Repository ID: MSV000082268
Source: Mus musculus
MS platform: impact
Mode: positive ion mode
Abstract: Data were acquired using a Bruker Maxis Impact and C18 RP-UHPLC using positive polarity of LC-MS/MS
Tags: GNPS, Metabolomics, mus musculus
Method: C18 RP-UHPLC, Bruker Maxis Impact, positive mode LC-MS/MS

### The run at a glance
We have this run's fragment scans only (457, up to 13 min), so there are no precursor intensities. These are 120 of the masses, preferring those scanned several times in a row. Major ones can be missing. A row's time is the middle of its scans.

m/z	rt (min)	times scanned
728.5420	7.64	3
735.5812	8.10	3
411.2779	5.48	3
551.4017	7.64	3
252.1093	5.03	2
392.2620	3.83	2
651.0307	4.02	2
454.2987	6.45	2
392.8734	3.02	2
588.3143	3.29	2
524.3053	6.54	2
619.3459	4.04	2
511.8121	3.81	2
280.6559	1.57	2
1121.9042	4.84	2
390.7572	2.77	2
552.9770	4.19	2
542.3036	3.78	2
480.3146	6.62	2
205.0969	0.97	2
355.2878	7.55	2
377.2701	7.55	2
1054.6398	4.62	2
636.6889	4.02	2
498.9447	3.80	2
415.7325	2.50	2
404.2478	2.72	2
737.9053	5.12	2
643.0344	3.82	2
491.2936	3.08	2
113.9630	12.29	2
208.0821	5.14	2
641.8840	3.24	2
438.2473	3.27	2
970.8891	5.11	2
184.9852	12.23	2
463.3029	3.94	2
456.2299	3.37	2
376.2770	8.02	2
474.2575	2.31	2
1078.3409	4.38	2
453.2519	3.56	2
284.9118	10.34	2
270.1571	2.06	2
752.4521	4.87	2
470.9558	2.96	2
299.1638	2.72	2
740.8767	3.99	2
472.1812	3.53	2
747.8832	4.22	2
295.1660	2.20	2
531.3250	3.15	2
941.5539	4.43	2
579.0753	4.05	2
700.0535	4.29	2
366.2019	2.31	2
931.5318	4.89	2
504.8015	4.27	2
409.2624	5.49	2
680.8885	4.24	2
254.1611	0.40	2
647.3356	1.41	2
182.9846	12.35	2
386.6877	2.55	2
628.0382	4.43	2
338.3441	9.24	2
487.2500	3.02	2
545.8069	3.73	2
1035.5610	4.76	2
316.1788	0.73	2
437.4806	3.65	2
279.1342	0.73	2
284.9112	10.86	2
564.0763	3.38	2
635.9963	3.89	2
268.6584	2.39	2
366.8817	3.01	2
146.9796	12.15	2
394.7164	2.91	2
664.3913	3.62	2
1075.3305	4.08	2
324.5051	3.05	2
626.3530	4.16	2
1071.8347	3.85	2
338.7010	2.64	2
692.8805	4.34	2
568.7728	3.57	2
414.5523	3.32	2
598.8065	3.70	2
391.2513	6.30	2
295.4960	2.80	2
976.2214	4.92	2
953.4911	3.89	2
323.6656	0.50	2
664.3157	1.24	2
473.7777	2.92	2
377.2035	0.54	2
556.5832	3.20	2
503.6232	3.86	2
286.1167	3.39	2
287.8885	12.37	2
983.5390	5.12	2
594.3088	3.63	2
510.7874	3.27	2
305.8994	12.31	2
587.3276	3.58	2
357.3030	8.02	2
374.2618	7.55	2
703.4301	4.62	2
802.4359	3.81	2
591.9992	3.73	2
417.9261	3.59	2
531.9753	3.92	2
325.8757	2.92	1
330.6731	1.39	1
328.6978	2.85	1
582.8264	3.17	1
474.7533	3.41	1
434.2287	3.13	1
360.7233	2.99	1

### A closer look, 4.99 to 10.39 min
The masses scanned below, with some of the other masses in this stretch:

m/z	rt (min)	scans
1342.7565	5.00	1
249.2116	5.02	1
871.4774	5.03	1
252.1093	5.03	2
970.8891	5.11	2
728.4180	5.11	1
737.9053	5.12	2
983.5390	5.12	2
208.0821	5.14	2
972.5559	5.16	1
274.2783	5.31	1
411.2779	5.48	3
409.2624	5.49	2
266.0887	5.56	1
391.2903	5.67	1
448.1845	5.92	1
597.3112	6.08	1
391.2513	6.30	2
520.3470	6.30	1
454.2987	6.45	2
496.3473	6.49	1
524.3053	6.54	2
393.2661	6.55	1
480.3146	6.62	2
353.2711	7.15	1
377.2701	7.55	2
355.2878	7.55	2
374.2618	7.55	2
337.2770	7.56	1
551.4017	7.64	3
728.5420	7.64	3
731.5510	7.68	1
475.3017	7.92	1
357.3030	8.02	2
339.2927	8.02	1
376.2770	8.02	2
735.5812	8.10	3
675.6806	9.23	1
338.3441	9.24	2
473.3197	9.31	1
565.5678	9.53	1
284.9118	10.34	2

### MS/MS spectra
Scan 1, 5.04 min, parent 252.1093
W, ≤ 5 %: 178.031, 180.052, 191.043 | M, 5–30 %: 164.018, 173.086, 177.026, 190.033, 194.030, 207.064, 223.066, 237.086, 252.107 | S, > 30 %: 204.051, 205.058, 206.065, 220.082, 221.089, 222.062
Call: Ion formula probably C13H18NO2S+. Some main peaks are unassigned, so the spectrum may be mixed.

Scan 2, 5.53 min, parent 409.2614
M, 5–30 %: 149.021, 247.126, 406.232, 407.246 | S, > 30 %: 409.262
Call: Ion formula probably C23H37O6+. A better scan would help confirm this.

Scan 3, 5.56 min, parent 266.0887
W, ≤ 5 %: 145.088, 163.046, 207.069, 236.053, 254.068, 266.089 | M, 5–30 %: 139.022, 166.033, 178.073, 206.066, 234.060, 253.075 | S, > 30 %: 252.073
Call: Ion C13H16NO3S+, likely [M+H]+ of C13H15NO3S; structure open. Some main peaks are unassigned, so the spectrum may be mixed.

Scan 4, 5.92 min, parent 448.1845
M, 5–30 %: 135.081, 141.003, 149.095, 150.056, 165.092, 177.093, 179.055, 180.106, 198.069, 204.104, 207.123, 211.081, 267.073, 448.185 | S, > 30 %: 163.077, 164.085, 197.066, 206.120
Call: Ion C23H30NO6S+, likely [M+H]+ of C23H29NO6S; structure open.
Peaks:
- 135.081 = C9H11O+
- 149.095 = C10H13O+
- 150.056 = C8H8NO2+
- 165.092 = C10H13O2+
- 180.106 = C7H18NO2S+
- 204.104 = C9H18NO2S+
- 211.081 = C11H15O2S+

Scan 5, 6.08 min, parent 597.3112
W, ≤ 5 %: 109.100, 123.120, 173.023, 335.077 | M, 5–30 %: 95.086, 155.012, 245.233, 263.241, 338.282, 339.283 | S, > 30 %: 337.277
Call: A weak lead: LPI 18:2, C27H49O12P, [M+H]+. A better scan would help confirm this.
Peaks:
- 95.086 = C7H11+
- 335.077 = C9H20O11P+
- 337.277 = C21H37O3+

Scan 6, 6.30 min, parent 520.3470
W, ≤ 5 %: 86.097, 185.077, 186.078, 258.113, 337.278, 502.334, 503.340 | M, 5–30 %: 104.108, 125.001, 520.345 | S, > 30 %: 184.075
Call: Ion C26H51NO7P+, likely [M+H]+ of C26H50NO7P; structure open. Class: Glycerophospholipids.
Peaks:
- 104.108 = C5H14NO+
- 125.001 = C2H6O4P+
- 502.334 = C26H49NO6P+ loss of H2O
- 520.345 = precursor

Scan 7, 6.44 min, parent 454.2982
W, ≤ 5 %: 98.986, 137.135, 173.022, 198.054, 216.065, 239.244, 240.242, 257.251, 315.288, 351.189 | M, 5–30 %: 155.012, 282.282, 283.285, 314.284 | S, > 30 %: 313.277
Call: Probably LPE 16:0, C21H44NO7P, as [M+H]+.
Peaks:
- 282.282 = C18H36NO+ loss of C3H9O6P
- 313.277 = C19H37O3+ loss of C2H8NO4P

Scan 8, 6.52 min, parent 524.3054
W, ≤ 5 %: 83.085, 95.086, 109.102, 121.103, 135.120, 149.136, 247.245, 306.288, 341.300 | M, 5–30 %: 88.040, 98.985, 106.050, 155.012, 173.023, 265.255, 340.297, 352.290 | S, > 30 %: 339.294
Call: Composition C24H47NO9P+; not identified further.

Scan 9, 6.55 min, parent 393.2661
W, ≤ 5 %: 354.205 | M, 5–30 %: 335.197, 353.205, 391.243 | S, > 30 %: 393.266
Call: Ion formula probably C21H38NaO5+. A better scan would help confirm this.

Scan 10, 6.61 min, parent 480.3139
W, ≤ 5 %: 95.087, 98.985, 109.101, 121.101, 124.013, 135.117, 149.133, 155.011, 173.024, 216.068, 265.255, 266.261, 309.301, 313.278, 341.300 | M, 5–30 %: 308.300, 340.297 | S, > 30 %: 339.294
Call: Composition C23H47NO7P+; not identified further. Some main peaks are unassigned, so the spectrum may be mixed.

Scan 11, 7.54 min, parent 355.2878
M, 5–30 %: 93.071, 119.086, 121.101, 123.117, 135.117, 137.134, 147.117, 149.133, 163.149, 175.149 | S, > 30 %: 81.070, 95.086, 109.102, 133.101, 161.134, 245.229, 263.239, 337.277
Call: Ion C21H39O4+, likely [M+H]+ of C21H38O4; structure open.
Peaks:
- 81.070 = C6H9+
- 93.071 = C7H9+
- 95.086 = C7H11+
- 109.102 = C8H13+
- 119.086 = C9H11+
- 121.101 = C9H13+
- 123.117 = C9H15+
- 133.101 = C10H13+
- 135.117 = C10H15+
- 137.134 = C10H17+
- 147.117 = C11H15+
- 149.133 = C11H17+
- 161.134 = C12H17+
- 163.149 = C12H19+ loss of C9H20O4
- 175.149 = C13H19+
- 245.229 = C18H29+
- 263.239 = C18H31O+ loss of C3H8O3
- 337.277 = C21H37O3+ loss of H2O

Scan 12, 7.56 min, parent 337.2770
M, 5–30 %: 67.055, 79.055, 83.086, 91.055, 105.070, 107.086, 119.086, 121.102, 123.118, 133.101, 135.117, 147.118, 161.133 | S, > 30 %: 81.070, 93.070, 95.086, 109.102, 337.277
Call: Comes out with scan 11, and together they fit one molecule, C21H38O4, as [M+H]+ there and [M+H-H2O]+ here. A weak lead: MG 18:2, C21H38O4, [M+H-H2O]+.
Peaks:
- 67.055 = C5H7+
- 79.055 = C6H7+
- 81.070 = C6H9+
- 83.086 = C6H11+
- 91.055 = C7H7+
- 93.070 = C7H9+
- 95.086 = C7H11+
- 105.070 = C8H9+
- 107.086 = C8H11+
- 109.102 = C8H13+
- 119.086 = C9H11+
- 121.102 = C9H13+
- 123.118 = C9H15+
- 133.101 = C10H13+
- 135.117 = C10H15+
- 147.118 = C11H15+ loss of C10H22O3
- 161.133 = C12H17+ loss of C9H20O3
- 337.277 = precursor

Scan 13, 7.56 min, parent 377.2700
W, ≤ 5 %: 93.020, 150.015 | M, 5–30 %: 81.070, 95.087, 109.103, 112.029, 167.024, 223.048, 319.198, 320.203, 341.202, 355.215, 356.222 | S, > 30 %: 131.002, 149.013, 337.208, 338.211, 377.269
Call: Comes out with scan 11, and the two masses fit one molecule, C21H38O4, as [M+H]+ there and [M+Na]+ here. So this ion is probably C21H38NaO4+.

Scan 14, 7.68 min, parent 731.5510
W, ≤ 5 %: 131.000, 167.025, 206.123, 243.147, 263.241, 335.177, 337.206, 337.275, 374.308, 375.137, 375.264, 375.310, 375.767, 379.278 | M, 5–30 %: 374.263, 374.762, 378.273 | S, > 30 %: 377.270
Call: Composition C42H76NaO8+; not identified further. A better scan would help confirm this.

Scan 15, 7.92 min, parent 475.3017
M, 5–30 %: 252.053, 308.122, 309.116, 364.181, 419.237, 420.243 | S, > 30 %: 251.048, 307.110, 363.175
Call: Ion C28H44O4P+, likely [M+H]+ of C28H43O4P; structure open. Class: Organic phosphoric acids and derivatives. A better scan would help confirm this.
Peaks:
- 307.110 = C16H20O4P+ loss of C12H24
- 363.175 = C20H28O4P+ loss of C8H16
- 419.237 = C24H36O4P+ loss of C4H8
Candidates for C28H43O4P [M+H]+, with the chance of each:
- bis(2,4-ditert-butylphenyl) hydrogen phosphate, CC(C)(C)c1ccc(OP(=O)(O)Oc2ccc(C(C)(C)C)cc2C(C)(C)C)c(C(C)(C)C)c1, p=0.47
- something else, p=0.53

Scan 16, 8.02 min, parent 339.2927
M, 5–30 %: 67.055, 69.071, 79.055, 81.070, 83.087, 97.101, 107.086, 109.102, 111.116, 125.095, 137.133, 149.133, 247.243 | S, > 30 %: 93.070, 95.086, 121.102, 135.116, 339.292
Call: A weak lead: MG 18:1, C21H40O4, [M+H-H2O]+.
Peaks:
- 67.055 = C5H7+
- 69.071 = C5H9+
- 79.055 = C6H7+
- 81.070 = C6H9+
- 83.087 = C6H11+
- 93.070 = C7H9+
- 95.086 = C7H11+
- 97.101 = C7H13+
- 107.086 = C8H11+
- 109.102 = C8H13+
- 111.116 = C8H15+
- 121.102 = C9H13+
- 125.095 = C8H13O+
- 135.116 = C10H15+
- 137.133 = C10H17+
- 149.133 = C11H17+ loss of C10H22O3
- 247.243 = C18H31+ loss of C3H8O3
- 339.292 = precursor

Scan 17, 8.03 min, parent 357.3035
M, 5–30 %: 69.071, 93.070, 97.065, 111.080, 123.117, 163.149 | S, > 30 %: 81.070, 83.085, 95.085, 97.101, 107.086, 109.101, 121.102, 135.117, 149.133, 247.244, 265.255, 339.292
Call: Comes out with scan 16, and the two masses fit one molecule, C21H40O4, as [M+H-H2O]+ there and [M+H]+ here. So this ion is probably C21H41O4+.
Peaks:
- 69.071 = C5H9+
- 81.070 = C6H9+
- 83.085 = C6H11+
- 93.070 = C7H9+
- 95.085 = C7H11+
- 97.065 = C6H9O+
- 97.101 = C7H13+
- 107.086 = C8H11+
- 109.101 = C8H13+
- 111.080 = C7H11O+
- 121.102 = C9H13+
- 123.117 = C9H15+
- 135.117 = C10H15+
- 149.133 = C11H17+
- 163.149 = C12H19+
- 247.244 = C18H31+
- 265.255 = C18H33O+ loss of C3H8O3
- 339.292 = C21H39O3+ loss of H2O

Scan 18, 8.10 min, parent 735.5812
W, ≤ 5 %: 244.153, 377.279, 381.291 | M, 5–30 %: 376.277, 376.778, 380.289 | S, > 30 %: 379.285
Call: Elutes with scan 16, and the two masses fit one molecule, C21H40O4, as [M+H-H2O]+ there and [2M+Na]+ here. So this ion is probably C42H80NaO8+.

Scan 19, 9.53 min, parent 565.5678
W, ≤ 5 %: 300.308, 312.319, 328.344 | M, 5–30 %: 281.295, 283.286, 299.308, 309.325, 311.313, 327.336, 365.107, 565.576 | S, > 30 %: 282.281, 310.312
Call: [M+H]+ of C36H72N2O2; probably N-[2-(hexadecanoylamino)ethyl]octadecanamide, CCCCCCCCCCCCCCCCCC(=O)NCCNC(=O)CCCCCCCCCCCCCCC or a near isomer. Class: Fatty Acyls.
Peaks:
- 281.295 = C18H37N2+
- 282.281 = C18H36NO+
- 299.308 = C18H39N2O+
- 309.325 = C20H41N2+
- 310.312 = C20H40NO+
- 327.336 = C20H43N2O+

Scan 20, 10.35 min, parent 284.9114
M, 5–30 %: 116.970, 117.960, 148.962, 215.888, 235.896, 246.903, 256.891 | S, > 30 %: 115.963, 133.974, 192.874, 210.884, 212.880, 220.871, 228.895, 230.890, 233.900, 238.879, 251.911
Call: Reads as inorganic or metal-containing ion.

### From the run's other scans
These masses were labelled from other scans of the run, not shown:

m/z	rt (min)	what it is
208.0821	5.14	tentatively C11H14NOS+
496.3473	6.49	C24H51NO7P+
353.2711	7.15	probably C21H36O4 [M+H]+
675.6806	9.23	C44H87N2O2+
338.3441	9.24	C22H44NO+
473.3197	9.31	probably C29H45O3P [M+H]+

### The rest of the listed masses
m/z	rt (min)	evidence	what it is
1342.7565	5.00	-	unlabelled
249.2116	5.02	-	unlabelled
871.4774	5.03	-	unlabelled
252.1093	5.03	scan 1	tentatively C13H18NO2S+ (the spectrum may be mixed)
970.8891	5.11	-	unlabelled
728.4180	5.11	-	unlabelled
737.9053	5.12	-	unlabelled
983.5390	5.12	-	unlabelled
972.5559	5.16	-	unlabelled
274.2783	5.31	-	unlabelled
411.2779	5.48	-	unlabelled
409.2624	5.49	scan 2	tentatively C23H37O6+
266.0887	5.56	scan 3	probably C13H15NO3S [M+H]+ (the spectrum may be mixed)
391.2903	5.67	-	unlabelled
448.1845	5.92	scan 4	probably C23H29NO6S [M+H]+
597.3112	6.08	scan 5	tentatively LPI 18:2, C27H49O12P [M+H]+
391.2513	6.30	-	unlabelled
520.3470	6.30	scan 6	probably C26H50NO7P [M+H]+
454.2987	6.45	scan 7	likely LPE 16:0, C21H44NO7P [M+H]+
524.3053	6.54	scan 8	probably C24H47NO9P+
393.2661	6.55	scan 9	tentatively C21H38NaO5+
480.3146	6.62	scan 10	probably C23H47NO7P+ (the spectrum may be mixed)
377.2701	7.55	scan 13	probably C21H38NaO4+ (the spectrum may be mixed)
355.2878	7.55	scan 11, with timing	probably [M+H]+ of the molecule that gives 337.2770 (tentatively MG 18:2)
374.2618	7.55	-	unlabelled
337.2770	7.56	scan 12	tentatively MG 18:2, C21H38O4 [M+H-H2O]+
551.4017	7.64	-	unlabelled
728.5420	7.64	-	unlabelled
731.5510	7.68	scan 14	probably C42H76NaO8+
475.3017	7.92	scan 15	probably C28H43O4P [M+H]+
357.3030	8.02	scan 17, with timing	probably [M+H]+ of the molecule that gives 339.2927 (tentatively MG 18:1)
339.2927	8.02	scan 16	tentatively MG 18:1, C21H40O4 [M+H-H2O]+
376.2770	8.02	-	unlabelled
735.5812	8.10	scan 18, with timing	probably [2M+Na]+ of the molecule that gives 339.2927 (tentatively MG 18:1)
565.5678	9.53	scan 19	likely N-[2-(hexadecanoylamino)ethyl]octadecanamide or an isomer, C36H72N2O2 [M+H]+, usually a lab contaminant
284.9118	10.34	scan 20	probably an inorganic or metal-containing ion

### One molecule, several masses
- At 7.56 min, 2 masses probably come from one molecule, tentatively MG 18:2 (C21H38O4): 337.2770 [M+H-H2O]+ and 355.2878 [M+H]+.
- At 8.02 min, 3 masses probably come from one molecule, tentatively MG 18:1 (C21H40O4): 339.2927 [M+H-H2O]+, 357.3030 [M+H]+ and 735.5812 [2M+Na]+.